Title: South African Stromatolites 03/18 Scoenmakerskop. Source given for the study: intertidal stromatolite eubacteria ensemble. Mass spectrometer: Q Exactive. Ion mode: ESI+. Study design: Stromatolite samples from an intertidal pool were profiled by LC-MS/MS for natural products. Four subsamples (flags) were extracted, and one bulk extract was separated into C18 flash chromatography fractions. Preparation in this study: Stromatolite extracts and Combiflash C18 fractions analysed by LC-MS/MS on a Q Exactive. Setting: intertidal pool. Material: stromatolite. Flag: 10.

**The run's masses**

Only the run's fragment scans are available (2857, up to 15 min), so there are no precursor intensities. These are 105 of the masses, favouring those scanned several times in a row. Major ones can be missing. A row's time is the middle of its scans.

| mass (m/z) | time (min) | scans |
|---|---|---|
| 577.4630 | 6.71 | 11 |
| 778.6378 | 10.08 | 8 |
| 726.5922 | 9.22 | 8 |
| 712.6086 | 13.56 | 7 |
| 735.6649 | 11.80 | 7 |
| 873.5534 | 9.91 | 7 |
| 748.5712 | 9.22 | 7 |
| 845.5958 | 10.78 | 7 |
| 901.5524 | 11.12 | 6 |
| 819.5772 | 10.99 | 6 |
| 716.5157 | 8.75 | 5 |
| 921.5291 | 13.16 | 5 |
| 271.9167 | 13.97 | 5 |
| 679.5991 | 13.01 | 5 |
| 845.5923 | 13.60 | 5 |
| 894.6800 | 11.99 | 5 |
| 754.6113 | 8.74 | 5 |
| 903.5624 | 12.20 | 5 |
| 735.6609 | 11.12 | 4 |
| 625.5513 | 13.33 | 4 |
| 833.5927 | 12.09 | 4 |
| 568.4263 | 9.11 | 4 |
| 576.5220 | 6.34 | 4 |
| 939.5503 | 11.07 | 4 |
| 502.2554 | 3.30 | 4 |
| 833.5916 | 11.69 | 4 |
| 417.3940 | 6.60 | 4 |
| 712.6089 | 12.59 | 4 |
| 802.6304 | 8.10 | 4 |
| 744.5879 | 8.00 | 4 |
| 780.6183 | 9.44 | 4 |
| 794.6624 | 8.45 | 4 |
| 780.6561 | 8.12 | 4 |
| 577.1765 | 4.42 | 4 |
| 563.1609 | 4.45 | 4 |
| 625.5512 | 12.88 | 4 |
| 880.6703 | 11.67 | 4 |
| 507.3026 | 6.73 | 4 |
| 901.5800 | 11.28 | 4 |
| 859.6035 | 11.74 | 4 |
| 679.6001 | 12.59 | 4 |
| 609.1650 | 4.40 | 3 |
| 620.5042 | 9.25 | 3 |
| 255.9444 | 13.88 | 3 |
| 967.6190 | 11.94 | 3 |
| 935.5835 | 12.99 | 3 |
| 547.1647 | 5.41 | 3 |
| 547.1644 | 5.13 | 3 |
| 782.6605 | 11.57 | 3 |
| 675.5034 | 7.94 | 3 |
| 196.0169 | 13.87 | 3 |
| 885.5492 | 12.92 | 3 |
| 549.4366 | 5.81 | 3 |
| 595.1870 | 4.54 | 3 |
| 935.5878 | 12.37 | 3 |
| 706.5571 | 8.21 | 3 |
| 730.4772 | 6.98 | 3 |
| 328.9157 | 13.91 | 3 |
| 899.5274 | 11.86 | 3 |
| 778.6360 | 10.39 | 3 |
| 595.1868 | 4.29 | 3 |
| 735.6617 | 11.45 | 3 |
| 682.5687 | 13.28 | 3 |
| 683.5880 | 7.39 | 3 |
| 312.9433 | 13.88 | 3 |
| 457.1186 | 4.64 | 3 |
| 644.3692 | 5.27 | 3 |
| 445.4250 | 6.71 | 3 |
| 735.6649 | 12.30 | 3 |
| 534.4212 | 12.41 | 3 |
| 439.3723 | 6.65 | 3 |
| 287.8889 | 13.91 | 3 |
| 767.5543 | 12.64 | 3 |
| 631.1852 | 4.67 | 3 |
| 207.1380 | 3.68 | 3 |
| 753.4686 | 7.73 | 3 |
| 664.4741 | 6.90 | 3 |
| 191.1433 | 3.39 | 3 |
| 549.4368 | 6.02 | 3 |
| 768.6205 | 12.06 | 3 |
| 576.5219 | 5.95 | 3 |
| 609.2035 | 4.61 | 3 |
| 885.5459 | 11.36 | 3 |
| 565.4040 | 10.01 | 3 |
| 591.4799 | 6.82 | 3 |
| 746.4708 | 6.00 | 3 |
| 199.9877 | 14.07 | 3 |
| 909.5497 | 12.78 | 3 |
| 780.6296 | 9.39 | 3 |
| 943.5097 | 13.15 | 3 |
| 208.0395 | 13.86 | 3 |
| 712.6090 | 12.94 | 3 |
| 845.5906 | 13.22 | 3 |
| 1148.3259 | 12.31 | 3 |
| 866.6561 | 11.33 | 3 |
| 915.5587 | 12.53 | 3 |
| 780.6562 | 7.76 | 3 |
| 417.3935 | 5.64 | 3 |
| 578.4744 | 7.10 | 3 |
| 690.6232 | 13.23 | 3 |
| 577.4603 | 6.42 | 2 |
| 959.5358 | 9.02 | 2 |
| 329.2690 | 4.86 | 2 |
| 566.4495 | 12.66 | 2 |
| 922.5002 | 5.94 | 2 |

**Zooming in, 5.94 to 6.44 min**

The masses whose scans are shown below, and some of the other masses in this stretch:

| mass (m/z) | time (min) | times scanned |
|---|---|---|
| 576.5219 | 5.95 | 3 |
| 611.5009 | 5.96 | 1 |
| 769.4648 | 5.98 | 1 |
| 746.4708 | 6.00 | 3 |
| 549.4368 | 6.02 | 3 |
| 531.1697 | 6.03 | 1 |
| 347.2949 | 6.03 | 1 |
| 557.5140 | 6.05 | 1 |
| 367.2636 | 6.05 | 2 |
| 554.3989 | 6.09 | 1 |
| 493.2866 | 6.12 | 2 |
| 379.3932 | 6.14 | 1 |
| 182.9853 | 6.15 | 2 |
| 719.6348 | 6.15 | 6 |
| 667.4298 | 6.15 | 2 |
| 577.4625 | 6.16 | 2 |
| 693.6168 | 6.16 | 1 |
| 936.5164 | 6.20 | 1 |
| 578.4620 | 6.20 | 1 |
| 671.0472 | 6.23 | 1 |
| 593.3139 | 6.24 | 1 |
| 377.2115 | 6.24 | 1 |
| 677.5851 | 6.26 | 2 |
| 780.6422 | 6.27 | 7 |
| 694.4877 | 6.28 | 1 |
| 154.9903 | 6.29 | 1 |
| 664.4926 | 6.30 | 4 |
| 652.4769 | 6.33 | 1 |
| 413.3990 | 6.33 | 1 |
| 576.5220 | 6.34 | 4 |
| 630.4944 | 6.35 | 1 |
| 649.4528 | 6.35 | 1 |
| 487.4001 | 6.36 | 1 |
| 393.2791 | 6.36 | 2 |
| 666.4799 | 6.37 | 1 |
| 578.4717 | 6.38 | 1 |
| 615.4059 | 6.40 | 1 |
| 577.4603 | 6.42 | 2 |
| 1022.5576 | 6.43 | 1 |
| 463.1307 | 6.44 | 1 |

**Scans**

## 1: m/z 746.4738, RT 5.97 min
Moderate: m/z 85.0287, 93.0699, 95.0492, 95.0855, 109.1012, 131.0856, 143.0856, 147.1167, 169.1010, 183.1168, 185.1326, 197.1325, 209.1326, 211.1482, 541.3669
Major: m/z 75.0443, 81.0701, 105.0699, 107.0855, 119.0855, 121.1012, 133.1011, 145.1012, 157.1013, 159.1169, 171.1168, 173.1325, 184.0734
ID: phosphatidylcholine; PC 34:8; C42H68NO8P; [M+H]+.
Assigned peaks:
- m/z 75.0443 C3H7O2+
- m/z 81.0701 C6H9+
- m/z 85.0287 C4H5O2+
- m/z 93.0699 C7H9+
- m/z 95.0492 C6H7O+
- m/z 95.0855 C7H11+
- m/z 105.0699 C8H9+
- m/z 107.0855 C8H11+
- m/z 109.1012 C8H13+
- m/z 119.0855 C9H11+
- m/z 121.1012 C9H13+
- m/z 131.0856 C10H11+
- m/z 133.1011 C10H13+
- m/z 143.0856 C11H11+
- m/z 145.1012 C11H13+
- m/z 147.1167 C11H15+
- m/z 157.1013 C12H13+
- m/z 159.1169 C12H15+
- m/z 169.1010 C13H13+
- m/z 171.1168 C13H15+
- m/z 173.1325 C13H17+
- m/z 183.1168 C14H15+
- m/z 184.0734 C5H15NO4P+
- m/z 185.1326 C14H17+
- m/z 197.1325 C15H17+
- m/z 209.1326 C16H17+
- m/z 211.1482 C16H19+
- m/z 541.3669 C30H54O6P+

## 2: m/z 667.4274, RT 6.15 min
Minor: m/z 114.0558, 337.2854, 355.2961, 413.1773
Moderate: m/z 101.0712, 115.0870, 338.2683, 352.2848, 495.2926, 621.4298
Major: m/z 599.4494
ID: Low-mass fragments fit 115.0870 C5H11N2O+, 101.0712 C4H9N2O+.

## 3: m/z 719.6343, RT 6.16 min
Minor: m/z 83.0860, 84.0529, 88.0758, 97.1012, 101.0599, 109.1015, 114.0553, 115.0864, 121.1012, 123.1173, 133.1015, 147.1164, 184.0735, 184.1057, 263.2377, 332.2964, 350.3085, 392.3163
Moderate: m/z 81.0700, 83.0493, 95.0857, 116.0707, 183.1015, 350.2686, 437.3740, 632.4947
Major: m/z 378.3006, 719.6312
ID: Low-mass fragments fit 123.1173 C9H15+, 116.0707 C5H10NO2+, 109.1015 C8H13+, 101.0599 C5H9O2+, 95.0857 C7H11+, 83.0493 C5H7O+, 81.0700 C6H9+.

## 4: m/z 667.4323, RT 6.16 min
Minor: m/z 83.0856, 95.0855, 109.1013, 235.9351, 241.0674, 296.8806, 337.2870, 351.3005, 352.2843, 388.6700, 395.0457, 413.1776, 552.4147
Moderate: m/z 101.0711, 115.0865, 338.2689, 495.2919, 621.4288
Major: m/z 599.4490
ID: Low-mass fragments fit 115.0865 C5H11N2O+, 101.0711 C4H9N2O+.

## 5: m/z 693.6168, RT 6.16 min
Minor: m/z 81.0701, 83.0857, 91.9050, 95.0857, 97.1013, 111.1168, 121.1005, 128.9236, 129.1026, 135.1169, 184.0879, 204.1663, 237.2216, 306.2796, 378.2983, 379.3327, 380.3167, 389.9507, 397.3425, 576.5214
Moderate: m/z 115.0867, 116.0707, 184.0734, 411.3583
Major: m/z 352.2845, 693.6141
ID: Candidate ion formulas, none certain: C42H81N2O5+, score 0.08. Low-mass fragments fit 135.1169 C10H15+, 129.1026 C6H13N2O+, 116.0707 C5H10NO2+, 115.0867 C5H11N2O+, 97.1013 C7H13+, 95.0857 C7H11+, 83.0857 C6H11+, 81.0701 C6H9+.

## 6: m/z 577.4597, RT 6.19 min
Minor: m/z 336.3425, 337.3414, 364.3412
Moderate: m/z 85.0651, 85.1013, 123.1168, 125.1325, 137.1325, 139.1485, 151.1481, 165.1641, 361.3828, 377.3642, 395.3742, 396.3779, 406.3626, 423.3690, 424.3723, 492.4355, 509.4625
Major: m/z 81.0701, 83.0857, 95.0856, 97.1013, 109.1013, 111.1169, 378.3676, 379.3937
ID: Low-mass fragments fit 165.1641 C12H21+, 151.1481 C11H19+, 139.1485 C10H19+, 137.1325 C10H17+, 125.1325 C9H17+, 123.1168 C9H15+, 111.1169 C8H15+, 109.1013 C8H13+, 97.1013 C7H13+, 95.0856 C7H11+, 85.1013 C6H13+, 85.0651 C5H9O+, 83.0857 C6H11+, 81.0701 C6H9+.

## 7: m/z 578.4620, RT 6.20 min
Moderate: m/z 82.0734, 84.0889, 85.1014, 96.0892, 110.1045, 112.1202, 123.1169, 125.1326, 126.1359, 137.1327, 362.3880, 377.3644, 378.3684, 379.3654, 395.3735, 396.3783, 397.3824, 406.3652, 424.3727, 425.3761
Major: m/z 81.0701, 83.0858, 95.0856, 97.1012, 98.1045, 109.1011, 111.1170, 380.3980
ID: Low-mass fragments fit 137.1327 C10H17+, 125.1326 C9H17+, 123.1169 C9H15+, 111.1170 C8H15+, 109.1011 C8H13+, 97.1012 C7H13+, 95.0856 C7H11+, 85.1014 C6H13+, 83.0858 C6H11+, 81.0701 C6H9+.

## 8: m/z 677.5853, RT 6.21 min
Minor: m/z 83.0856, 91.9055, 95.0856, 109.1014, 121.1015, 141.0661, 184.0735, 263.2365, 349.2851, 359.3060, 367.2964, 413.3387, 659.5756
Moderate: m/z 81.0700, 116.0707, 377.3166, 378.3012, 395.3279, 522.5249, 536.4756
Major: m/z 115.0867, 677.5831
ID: C41H77N2O5+; most likely C41H76N2O5 as [M+H]+. No structure assigned.
Assigned peaks:
- m/z 81.0700 C6H9+
- m/z 95.0856 C7H11+
- m/z 115.0867 C5H11N2O+
- m/z 116.0707 C5H10NO2+
- m/z 359.3060 C23H39N2O+
- m/z 377.3166 C23H41N2O2+
- m/z 378.3012 C23H40NO3+
- m/z 395.3279 C23H43N2O3+
- m/z 522.5249 C34H68NO2+
- m/z 659.5756 C41H75N2O4+
- m/z 677.5831 C41H77N2O5+ (precursor)
Possible structures for C41H76N2O5 [M+H]+ (probability):
- CCCCCCCCC=CCCCCCCCC(=O)OC(C=CCCCCCCCC)CCCCCCC(=O)NC(CCCN)C(=O)O, p=0.06
- CCCCCCCCC=CCCCCCCCC(=O)OC(CCCCCC=CCCCCCCCC)CC(=O)NC(CCCN)C(=O)O (in silico), p=0.05
- other, p=0.89

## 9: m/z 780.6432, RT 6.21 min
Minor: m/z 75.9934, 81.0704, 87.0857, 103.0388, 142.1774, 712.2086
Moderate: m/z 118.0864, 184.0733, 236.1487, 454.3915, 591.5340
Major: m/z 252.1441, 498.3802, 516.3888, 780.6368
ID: Low-mass fragments fit 118.0864 C5H12NO2+, 103.0388 C4H7O3+, 81.0704 C6H9+.

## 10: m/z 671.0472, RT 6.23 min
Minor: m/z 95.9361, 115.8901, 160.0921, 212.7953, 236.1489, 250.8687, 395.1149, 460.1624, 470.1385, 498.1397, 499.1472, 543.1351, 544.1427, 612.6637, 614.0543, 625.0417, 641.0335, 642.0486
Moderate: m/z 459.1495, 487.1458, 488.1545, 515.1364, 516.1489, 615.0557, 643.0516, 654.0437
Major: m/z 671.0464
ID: Neutral losses: CO to 643.0516, CH2O2 to 625.0417.

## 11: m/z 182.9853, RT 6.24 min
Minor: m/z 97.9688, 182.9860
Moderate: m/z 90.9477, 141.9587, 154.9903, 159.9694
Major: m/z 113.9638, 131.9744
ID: Reads as inorganic or metal-containing ion.

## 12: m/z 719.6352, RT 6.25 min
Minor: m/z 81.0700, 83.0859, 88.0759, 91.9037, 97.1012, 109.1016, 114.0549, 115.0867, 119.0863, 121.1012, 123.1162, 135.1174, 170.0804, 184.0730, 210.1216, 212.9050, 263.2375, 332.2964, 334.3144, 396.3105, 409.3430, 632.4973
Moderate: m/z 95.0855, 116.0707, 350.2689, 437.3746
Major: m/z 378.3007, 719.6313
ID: Low-mass fragments fit 116.0707 C5H10NO2+, 109.1016 C8H13+, 97.1012 C7H13+, 95.0855 C7H11+, 83.0859 C6H11+, 81.0700 C6H9+.

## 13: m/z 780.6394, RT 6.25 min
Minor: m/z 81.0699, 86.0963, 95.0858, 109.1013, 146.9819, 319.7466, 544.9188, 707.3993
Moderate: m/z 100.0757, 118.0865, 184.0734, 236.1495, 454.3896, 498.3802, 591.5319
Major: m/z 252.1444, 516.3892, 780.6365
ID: Ion formula probably C46H86NO8+.
Assigned peaks:
- m/z 81.0699 C6H9+
- m/z 86.0963 C5H12N+
- m/z 95.0858 C7H11+
- m/z 100.0757 C5H10NO+
- m/z 109.1013 C8H13+
- m/z 118.0865 C5H12NO2+
- m/z 236.1495 C10H22NO5+
- m/z 252.1444 C10H22NO6+
- m/z 454.3896 C27H52NO4+
- m/z 498.3802 C28H52NO6+
- m/z 516.3892 C28H54NO7+
- m/z 780.6365 C46H86NO8+ (precursor)

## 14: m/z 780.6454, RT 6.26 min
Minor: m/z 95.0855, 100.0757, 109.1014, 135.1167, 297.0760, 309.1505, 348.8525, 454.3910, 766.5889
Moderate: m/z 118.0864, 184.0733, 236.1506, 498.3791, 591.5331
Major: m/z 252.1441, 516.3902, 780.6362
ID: Low-mass fragments fit 118.0864 C5H12NO2+, 109.1014 C8H13+, 95.0855 C7H11+.

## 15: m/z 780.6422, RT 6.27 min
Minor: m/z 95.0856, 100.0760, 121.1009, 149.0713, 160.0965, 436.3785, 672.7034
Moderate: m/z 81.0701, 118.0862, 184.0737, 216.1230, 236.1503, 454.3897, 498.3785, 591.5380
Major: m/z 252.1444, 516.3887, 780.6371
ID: Low-mass fragments fit 118.0862 C5H12NO2+, 100.0760 C5H10NO+, 95.0856 C7H11+, 81.0701 C6H9+.

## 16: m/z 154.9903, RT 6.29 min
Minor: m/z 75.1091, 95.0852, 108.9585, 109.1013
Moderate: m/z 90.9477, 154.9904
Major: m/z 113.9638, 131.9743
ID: Reads as iron adduct ion (FeC4H7N2O+).

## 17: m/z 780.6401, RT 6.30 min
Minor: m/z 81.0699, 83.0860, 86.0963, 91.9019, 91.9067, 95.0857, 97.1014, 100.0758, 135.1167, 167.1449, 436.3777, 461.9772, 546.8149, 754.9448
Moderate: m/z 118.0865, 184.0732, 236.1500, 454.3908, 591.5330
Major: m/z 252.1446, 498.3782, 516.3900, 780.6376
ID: Low-mass fragments fit 118.0865 C5H12NO2+, 95.0857 C7H11+, 81.0699 C6H9+.

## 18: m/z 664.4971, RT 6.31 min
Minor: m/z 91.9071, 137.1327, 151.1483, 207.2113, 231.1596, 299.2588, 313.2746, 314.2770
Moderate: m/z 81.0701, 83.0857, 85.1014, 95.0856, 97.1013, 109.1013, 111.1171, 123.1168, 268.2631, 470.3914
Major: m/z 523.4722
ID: Candidate ion formulas, none certain: C35H70NO10+, score 0.15; C42H66NO5+, score 0.09. Low-mass fragments fit 123.1168 C9H15+, 111.1171 C8H15+, 109.1013 C8H13+, 97.1013 C7H13+, 95.0856 C7H11+, 85.1014 C6H13+, 83.0857 C6H11+, 81.0701 C6H9+.

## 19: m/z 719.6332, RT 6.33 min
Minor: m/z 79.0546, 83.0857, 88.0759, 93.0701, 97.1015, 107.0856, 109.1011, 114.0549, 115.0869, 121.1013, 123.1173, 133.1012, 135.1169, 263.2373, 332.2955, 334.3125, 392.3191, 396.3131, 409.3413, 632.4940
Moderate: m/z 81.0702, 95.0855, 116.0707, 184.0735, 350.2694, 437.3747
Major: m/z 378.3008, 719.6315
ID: Ion formula probably C44H83N2O5+.
Assigned peaks:
- m/z 81.0702 C6H9+
- m/z 83.0857 C6H11+
- m/z 95.0855 C7H11+
- m/z 97.1015 C7H13+
- m/z 109.1011 C8H13+
- m/z 116.0707 C5H10NO2+
- m/z 123.1173 C9H15+
- m/z 350.2694 C21H36NO3+
- m/z 378.3008 C23H40NO3+
- m/z 437.3747 C26H49N2O3+
- m/z 719.6315 C44H83N2O5+ (precursor)

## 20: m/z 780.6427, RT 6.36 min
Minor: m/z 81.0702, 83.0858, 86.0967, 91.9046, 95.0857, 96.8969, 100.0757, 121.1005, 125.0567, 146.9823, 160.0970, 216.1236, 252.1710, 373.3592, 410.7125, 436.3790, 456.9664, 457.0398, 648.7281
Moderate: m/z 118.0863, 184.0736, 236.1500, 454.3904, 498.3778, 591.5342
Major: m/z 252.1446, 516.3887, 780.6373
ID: Low-mass fragments fit 118.0863 C5H12NO2+, 81.0702 C6H9+.

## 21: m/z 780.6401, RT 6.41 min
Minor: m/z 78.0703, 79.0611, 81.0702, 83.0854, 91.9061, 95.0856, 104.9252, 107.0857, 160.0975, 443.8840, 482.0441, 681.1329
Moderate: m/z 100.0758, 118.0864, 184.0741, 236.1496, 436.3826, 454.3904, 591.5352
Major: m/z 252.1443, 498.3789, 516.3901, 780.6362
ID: Low-mass fragments fit 118.0864 C5H12NO2+, 100.0758 C5H10NO+, 95.0856 C7H11+.

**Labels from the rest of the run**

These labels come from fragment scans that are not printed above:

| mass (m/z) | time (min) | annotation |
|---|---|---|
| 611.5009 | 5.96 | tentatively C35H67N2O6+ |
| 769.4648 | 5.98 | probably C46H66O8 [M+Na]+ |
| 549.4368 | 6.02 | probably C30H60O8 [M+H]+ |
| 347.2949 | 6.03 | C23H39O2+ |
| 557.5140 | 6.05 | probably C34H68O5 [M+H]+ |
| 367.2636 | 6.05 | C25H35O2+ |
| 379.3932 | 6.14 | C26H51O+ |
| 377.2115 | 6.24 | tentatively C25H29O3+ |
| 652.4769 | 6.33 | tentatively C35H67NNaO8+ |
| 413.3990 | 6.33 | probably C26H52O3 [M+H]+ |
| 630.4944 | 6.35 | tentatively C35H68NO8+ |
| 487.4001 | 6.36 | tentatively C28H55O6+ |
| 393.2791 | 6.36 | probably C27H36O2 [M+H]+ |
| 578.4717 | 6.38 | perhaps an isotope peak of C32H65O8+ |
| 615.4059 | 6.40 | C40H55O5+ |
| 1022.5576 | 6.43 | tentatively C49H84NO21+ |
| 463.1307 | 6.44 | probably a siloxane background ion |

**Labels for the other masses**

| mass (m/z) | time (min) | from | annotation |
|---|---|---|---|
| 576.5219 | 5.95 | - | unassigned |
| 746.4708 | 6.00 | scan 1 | PC 34:8, C42H68NO8P [M+H]+ |
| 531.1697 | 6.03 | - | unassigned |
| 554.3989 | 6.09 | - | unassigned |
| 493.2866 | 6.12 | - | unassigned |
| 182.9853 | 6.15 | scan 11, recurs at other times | probably an inorganic or metal-containing ion (perhaps background, or a peak's tail) |
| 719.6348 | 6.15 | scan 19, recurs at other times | tentatively C44H83N2O5+ (perhaps background, or a peak's tail) |
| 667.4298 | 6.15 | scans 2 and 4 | unassigned |
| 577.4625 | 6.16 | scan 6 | unassigned |
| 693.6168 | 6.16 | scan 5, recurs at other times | unassigned (perhaps background, or a peak's tail) |
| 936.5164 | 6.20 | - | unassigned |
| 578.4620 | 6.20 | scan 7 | unassigned |
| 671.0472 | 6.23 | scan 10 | unassigned |
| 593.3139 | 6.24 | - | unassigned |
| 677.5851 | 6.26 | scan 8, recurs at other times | probably C41H76N2O5 [M+H]+ (perhaps background, or a peak's tail) |
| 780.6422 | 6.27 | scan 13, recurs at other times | tentatively C46H86NO8+ (perhaps background, or a peak's tail) |
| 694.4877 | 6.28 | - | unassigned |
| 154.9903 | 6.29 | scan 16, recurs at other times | probably an iron adduct ion (perhaps background, or a peak's tail) |
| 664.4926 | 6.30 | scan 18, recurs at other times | unassigned (perhaps background, or a peak's tail) |
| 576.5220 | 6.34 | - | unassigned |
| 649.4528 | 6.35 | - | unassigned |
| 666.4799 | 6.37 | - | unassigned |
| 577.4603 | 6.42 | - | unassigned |